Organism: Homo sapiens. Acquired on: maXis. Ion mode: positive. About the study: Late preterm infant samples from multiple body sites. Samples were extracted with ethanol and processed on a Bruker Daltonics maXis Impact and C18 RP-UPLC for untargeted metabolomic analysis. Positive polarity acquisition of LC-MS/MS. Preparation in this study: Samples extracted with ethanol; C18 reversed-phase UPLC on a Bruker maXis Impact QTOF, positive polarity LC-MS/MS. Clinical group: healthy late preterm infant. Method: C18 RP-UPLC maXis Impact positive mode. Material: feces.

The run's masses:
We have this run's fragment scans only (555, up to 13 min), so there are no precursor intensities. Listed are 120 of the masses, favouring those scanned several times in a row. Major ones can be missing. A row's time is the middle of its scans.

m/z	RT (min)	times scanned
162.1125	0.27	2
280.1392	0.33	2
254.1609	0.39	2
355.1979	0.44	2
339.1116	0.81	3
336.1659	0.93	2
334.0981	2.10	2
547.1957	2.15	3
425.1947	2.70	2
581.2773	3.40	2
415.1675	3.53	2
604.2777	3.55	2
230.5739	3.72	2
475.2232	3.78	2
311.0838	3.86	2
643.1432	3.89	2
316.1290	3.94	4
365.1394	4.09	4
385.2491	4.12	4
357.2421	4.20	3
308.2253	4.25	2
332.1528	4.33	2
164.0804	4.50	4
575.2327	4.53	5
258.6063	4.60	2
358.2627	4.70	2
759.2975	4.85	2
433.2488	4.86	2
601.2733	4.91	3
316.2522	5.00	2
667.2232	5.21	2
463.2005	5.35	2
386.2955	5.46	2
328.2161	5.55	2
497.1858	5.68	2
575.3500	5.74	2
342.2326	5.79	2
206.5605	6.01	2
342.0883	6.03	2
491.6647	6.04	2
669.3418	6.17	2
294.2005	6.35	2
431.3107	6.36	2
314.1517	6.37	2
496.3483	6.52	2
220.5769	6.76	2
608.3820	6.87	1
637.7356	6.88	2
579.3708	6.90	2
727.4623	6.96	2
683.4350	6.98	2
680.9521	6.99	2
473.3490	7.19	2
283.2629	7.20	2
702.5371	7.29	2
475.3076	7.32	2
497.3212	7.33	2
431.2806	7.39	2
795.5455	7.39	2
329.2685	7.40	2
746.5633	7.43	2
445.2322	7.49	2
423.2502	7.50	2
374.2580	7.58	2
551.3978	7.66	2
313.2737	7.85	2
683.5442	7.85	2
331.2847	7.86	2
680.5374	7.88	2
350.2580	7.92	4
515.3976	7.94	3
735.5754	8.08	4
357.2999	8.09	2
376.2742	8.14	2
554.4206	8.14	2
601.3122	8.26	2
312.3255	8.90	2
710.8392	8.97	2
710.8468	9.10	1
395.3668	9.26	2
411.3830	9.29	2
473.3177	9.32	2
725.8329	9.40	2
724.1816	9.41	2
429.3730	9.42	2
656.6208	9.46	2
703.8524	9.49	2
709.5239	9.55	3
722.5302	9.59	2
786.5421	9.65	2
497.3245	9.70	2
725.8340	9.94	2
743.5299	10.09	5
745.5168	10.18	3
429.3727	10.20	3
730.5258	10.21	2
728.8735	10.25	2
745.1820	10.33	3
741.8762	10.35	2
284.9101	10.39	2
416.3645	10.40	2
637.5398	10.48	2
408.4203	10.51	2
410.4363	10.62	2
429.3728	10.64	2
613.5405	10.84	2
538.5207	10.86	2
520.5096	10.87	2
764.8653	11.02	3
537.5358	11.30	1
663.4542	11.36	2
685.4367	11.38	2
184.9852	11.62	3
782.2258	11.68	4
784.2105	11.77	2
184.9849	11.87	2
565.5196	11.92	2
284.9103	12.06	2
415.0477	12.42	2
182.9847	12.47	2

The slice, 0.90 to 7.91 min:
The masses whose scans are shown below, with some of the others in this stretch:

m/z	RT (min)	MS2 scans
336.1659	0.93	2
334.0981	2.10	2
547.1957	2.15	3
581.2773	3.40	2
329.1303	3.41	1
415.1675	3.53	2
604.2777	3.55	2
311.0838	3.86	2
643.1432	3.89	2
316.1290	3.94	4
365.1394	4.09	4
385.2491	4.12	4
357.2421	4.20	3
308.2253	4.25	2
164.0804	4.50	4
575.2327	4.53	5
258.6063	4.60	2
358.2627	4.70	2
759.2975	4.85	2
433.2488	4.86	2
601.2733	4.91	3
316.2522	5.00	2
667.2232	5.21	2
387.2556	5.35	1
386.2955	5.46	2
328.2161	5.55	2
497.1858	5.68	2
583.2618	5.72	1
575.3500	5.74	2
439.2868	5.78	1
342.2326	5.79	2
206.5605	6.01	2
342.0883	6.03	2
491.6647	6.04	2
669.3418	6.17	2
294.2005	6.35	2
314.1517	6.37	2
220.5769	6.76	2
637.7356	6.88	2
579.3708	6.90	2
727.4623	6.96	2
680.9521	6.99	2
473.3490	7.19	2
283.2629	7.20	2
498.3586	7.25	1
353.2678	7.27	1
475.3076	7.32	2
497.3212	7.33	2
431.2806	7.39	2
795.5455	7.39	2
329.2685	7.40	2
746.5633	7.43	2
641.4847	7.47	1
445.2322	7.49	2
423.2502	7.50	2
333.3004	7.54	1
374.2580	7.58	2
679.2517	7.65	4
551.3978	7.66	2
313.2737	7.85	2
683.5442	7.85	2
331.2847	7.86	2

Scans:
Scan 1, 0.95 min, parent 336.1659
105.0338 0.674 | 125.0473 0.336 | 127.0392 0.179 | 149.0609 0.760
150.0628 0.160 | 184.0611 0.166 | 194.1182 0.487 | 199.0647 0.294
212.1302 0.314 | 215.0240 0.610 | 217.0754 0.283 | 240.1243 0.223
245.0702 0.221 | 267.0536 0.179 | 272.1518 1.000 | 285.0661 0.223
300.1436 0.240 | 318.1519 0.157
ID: Ion C14H26NO8+, likely [M+H]+ of C14H25NO8; structure open. Confidence 0.94.
Peak formulas, by exact mass: 318.1519 = C14H24NO7+; 300.1436 = C14H22NO6+; 240.1243 = C12H18NO4+; 194.1182 = C11H16NO2+; 184.0611 = C8H10NO4+; 149.0609 = C9H9O2+; 127.0392 = C6H7O3+; 105.0338 = C7H5O+

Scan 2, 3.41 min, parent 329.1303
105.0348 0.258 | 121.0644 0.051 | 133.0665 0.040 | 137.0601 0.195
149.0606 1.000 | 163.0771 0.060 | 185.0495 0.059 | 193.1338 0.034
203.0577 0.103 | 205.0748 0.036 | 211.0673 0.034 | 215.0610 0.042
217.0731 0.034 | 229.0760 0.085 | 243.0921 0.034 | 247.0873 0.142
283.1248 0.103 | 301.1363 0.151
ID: Ion C18H18FN2O3+; neutral C18H17FN2O3, RDBE 11; structure open.
Peak formulas, by exact mass: 301.1363 = C17H18FN2O2+; 283.1248 = C17H16FN2O+; 185.0495 = C11H6FN2+; 163.0771 = C7H12FO3+; 133.0665 = C6H10FO2+; 121.0644 = C8H9O+

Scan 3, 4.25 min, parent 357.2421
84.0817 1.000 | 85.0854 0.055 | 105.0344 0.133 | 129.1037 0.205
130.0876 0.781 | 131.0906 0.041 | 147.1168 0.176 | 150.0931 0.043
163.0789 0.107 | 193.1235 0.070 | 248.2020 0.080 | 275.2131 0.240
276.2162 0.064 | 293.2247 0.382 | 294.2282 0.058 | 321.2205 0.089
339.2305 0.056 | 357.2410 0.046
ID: Ion C18H33N2O5+, likely [M+H]+ of C18H32N2O5; structure open. Confidence 0.97.
Peak formulas, by exact mass: 357.2410 = precursor; 339.2305 = C18H31N2O4+; 293.2247 = C17H29N2O2+; 275.2131 = C17H27N2O+; 248.2020 = C16H26NO+; 193.1235 = C12H17O2+; 147.1168 = C11H15+; 130.0876 = C6H12NO2+; 105.0344 = C7H5O+; 84.0817 = C5H10N+

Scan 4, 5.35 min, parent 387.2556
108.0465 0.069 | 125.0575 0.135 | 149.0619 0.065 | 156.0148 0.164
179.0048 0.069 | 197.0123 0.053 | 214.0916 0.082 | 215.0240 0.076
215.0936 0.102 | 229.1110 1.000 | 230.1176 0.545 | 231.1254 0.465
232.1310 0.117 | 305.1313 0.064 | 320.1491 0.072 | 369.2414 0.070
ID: Best ion formula, uncertain: C24H35O4+. This scan alone may not settle the call. Some main peaks are unassigned, so the spectrum may be mixed.

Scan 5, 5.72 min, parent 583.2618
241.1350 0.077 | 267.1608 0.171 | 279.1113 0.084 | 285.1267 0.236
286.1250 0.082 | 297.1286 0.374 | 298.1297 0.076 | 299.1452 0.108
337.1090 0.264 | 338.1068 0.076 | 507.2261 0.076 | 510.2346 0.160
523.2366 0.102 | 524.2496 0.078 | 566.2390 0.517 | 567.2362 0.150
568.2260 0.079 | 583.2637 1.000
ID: Tentative formulas, best first: C26H39N4O11+, score 0.57; C31H39N2O9+, score 0.17. Under C26H39N4O11+: fragments: 566.2390 C26H36N3O11+, 523.2366 C24H35N4O9+, 510.2346 C25H36NO10+, 338.1068 C12H20NO10+, 279.1113 C17H15N2O2+, 241.1350 C15H17N2O+. Mass differences fit C2H4O2 to 523.2366.

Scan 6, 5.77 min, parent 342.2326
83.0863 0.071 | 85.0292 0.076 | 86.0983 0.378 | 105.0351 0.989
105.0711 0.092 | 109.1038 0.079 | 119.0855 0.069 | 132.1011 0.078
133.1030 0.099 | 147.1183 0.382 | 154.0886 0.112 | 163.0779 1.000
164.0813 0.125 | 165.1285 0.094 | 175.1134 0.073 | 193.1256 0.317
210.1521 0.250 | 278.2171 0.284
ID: Mass differences fit CH2O2 + H2O to 278.2171. Low-mass fragments fit 165.1285 C11H17O+, 119.0855 C9H11+, 85.0292 C4H5O2+, 83.0863 C6H11+.

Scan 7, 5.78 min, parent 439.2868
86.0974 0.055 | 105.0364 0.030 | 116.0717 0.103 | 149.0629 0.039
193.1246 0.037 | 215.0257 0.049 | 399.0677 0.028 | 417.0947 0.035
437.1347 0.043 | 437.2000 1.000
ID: Low-mass fragments fit 116.0717 C5H10NO2+, 86.0974 C5H12N+.

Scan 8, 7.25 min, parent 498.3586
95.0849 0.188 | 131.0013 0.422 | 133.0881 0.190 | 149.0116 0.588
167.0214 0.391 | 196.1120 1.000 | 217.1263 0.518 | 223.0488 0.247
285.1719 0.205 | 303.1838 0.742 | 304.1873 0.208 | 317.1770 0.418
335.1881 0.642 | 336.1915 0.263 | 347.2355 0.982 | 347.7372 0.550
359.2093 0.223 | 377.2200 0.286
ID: No confident match or formula.

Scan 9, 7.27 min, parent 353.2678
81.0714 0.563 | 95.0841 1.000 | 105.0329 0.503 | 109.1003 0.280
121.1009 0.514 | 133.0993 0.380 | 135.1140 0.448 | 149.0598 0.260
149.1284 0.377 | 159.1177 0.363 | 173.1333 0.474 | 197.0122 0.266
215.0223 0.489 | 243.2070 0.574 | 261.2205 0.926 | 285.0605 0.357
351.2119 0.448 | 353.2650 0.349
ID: Tentatively the lipid MG 18:3 (C21H36O4, [M+H]+). Confidence 0.51.
Peak formulas, by exact mass: 353.2650 = precursor; 261.2205 = C18H29O+; 173.1333 = C13H17+; 159.1177 = C12H15+; 149.0598 = C9H9O2+; 121.1009 = C9H13+; 109.1003 = C8H13+; 105.0329 = C7H5O+; 95.0841 = C7H11+

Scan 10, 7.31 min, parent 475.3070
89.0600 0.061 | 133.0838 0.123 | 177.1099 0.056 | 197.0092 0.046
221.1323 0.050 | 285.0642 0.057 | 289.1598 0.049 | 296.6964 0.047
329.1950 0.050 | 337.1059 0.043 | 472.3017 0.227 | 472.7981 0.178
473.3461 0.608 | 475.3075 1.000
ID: Best ion formula, uncertain: C28H43O6+. This spectrum alone may not be enough to confirm it.

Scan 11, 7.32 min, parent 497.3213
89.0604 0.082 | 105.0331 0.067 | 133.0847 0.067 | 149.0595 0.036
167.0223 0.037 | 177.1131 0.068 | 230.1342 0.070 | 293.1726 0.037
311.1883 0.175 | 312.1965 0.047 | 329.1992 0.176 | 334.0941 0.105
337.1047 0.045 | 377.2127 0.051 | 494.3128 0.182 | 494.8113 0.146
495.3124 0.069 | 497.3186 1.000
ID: Low-mass fragments fit 89.0604 C4H9O2+. Often a marker: 89.0604 (polyethylene glycol unit); isomers are possible.

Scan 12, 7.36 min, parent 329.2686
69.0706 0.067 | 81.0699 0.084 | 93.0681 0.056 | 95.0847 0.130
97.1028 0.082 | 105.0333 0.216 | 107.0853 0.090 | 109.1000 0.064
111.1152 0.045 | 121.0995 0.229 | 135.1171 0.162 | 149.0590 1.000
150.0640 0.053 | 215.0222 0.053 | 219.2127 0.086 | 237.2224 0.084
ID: Low-mass fragments fit 107.0853 C8H11+, 81.0699 C6H9+, 69.0706 C5H9+.

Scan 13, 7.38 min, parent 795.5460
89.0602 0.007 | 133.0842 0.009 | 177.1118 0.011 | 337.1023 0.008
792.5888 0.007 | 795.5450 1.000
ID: Best ion formula, uncertain: C39H80NaO14+. This ion alone may not settle the call.

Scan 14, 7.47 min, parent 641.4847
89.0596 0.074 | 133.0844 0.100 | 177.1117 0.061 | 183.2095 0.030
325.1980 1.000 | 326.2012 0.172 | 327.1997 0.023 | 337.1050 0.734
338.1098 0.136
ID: Ion formula C33H69O11+; adduct and structure open. This scan alone may not settle the call.

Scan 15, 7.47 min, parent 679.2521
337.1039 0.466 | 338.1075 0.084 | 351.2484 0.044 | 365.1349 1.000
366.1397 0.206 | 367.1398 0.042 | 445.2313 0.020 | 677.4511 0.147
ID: Tentative formulas, best first: C38H40NaO10+, score 0.10.

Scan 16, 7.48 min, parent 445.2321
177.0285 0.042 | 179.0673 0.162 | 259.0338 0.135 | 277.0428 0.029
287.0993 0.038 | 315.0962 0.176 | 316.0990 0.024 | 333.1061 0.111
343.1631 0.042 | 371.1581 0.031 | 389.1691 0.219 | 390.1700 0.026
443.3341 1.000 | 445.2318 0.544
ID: Best ion formula, uncertain: C20H39NaO7P+.

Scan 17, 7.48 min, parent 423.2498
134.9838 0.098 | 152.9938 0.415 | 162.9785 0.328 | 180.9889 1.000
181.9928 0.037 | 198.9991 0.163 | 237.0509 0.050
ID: Tentatively dibutyl 2-dibutoxyphosphorylbutanedioate, CCCCOC(=O)CC(C(=O)OCCCC)P(=O)(OCCCC)OCCCC (C20H39O7P, [M+H]+). Confidence 0.64.
Possible structures for C20H39O7P [M+H]+ (probability): dibutyl 2-dibutoxyphosphorylbutanedioate, CCCCOC(=O)CC(C(=O)OCCCC)P(=O)(OCCCC)OCCCC, p=0.64; something else, p=0.36
Peak formulas, by exact mass: 237.0509 = C8H14O6P+; 198.9991 = C4H8O7P+; 180.9889 = C4H6O6P+; 162.9785 = C4H4O5P+; 152.9938 = C3H6O5P+; 134.9838 = C3H4O4P+

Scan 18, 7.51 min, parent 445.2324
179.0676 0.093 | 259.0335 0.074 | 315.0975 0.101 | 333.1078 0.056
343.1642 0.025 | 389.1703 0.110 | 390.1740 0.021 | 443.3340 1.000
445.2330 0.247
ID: Appears at about the same time as scan 17, and together they fit one molecule, C20H39O7P, as [M+H]+ there and [M+Na]+ here. So this ion is probably C20H39NaO7P+.

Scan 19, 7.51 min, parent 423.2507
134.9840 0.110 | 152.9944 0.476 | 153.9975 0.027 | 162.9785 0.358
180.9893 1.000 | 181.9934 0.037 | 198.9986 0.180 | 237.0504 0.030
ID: Tentatively dibutyl 2-dibutoxyphosphorylbutanedioate, CCCCOC(=O)CC(C(=O)OCCCC)P(=O)(OCCCC)OCCCC (C20H39O7P, [M+H]+). Confidence 0.64. Class: Organic phosphonic acids and derivatives.
Possible structures for C20H39O7P [M+H]+ (probability): dibutyl 2-dibutoxyphosphorylbutanedioate, CCCCOC(=O)CC(C(=O)OCCCC)P(=O)(OCCCC)OCCCC, p=0.64; something else, p=0.36
Peak formulas, by exact mass: 198.9986 = C4H8O7P+; 180.9893 = C4H6O6P+; 162.9785 = C4H4O5P+; 152.9944 = C3H6O5P+; 134.9840 = C3H4O4P+

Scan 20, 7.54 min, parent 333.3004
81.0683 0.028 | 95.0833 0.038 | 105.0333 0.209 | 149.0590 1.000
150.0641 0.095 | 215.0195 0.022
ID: Best ion formula, uncertain: C19H41O4+. This scan alone may not settle the call.

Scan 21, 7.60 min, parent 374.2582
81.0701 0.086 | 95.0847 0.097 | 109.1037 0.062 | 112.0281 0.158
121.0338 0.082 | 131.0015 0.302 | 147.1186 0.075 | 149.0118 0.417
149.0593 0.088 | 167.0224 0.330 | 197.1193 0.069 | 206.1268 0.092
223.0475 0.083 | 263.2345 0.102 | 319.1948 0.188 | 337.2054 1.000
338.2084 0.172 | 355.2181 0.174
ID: Low-mass fragments fit 81.0701 C6H9+.

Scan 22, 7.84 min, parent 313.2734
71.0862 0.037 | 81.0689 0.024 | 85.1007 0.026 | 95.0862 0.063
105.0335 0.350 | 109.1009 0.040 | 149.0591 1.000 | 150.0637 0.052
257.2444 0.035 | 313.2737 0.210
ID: Ion formula C19H37O3+; adduct and structure open. This scan alone may not settle the call.

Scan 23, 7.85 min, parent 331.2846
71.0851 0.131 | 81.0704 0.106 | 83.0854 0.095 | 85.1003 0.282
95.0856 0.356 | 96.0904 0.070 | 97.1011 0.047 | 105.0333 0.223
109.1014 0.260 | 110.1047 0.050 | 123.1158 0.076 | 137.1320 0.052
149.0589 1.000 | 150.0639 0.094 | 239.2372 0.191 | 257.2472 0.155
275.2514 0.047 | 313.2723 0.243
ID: Ion formula C19H39O4+; adduct and structure open. This scan alone may not settle the call. Confidence 0.98.
Peak formulas, by exact mass: 313.2723 = C19H37O3+; 257.2472 = C16H33O2+; 239.2372 = C16H31O+; 137.1320 = C10H17+; 123.1158 = C9H15+; 109.1014 = C8H13+; 97.1011 = C7H13+; 95.0856 = C7H11+; 85.1003 = C6H13+; 83.0854 = C6H11+; 81.0704 = C6H9+; 71.0851 = C5H11+

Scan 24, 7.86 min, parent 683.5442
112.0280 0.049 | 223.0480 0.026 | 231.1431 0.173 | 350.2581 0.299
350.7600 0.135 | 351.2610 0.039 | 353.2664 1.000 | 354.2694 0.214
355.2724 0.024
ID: Ion formula C38H76NaO8+; adduct and structure open. Confidence 0.99.

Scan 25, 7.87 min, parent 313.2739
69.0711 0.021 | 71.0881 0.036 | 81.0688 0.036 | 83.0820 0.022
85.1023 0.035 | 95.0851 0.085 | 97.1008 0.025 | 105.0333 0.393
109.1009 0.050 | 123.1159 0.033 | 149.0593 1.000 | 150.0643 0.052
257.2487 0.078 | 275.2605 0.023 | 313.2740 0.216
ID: Ion formula C19H37O3+; adduct and structure open. This scan alone may not settle the call.

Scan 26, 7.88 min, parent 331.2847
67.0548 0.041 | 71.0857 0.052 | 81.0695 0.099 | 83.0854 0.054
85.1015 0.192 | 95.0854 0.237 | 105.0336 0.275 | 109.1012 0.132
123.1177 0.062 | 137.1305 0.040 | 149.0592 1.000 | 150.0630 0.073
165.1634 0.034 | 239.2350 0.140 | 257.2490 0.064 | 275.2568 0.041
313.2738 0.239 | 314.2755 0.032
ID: Ion formula C19H39O4+; adduct and structure open. This scan alone may not settle the call.

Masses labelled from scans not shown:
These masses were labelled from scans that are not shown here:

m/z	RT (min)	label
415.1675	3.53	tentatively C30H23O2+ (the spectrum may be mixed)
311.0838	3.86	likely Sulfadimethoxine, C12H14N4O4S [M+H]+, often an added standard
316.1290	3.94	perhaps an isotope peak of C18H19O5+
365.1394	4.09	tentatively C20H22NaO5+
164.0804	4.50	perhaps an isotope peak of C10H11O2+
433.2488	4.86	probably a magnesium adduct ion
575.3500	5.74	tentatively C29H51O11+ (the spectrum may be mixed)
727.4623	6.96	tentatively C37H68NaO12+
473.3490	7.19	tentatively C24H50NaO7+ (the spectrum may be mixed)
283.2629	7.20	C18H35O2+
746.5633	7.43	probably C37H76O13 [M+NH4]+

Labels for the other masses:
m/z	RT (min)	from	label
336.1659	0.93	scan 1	probably C14H25NO8 [M+H]+
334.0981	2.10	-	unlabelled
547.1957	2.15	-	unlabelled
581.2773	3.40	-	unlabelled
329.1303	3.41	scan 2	C18H18FN2O3+
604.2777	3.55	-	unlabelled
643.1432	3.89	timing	probably [2M+Na]+ of the molecule that gives 311.0838 (likely Sulfadimethoxine), often an added standard
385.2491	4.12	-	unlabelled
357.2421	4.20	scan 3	probably C18H32N2O5 [M+H]+
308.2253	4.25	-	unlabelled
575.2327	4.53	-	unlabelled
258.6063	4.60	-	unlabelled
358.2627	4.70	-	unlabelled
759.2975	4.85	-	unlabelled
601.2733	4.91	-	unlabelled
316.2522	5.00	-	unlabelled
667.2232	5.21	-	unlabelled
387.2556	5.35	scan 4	tentatively C24H35O4+ (the spectrum may be mixed)
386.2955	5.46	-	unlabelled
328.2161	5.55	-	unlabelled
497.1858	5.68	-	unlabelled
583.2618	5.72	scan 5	unlabelled
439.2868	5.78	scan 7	unlabelled
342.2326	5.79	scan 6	unlabelled
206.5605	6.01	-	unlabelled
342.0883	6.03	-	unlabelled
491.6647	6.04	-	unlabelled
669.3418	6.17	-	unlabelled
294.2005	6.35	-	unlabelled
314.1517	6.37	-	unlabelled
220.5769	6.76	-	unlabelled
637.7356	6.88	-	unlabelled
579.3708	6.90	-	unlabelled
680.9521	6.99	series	likely an ethoxylated polymer, one of a series 44.026 Da apart in neutral mass
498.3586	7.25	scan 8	unlabelled
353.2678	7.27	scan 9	tentatively MG 18:3, C21H36O4 [M+H]+
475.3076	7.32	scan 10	tentatively C28H43O6+
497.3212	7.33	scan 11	unlabelled
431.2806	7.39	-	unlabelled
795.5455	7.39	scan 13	tentatively C39H80NaO14+
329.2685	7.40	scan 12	unlabelled
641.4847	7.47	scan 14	probably C33H69O11+
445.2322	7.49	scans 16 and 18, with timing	probably [M+Na]+ of the molecule that gives 423.2502 (tentatively dibutyl 2-dibutoxyphosphorylbutanedioate), usually a lab contaminant
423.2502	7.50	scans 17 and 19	tentatively dibutyl 2-dibutoxyphosphorylbutanedioate, C20H39O7P [M+H]+, usually a lab contaminant
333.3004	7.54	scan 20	tentatively C19H41O4+
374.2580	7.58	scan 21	unlabelled
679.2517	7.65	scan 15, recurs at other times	unlabelled (perhaps background, or a peak's tail)
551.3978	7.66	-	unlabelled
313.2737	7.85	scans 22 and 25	probably C19H37O3+
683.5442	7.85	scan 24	C38H76NaO8+
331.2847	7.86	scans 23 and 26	probably C19H39O4+

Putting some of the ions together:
- At 3.86 min, 2 masses probably come from one molecule, likely Sulfadimethoxine (C12H14N4O4S), often an added standard: 311.0838 [M+H]+ and 643.1432 [2M+Na]+.
- At 7.50 min, 2 masses probably come from one molecule, tentatively dibutyl 2-dibutoxyphosphorylbutanedioate (C20H39O7P), usually a lab contaminant: 423.2502 [M+H]+ and 445.2322 [M+Na]+.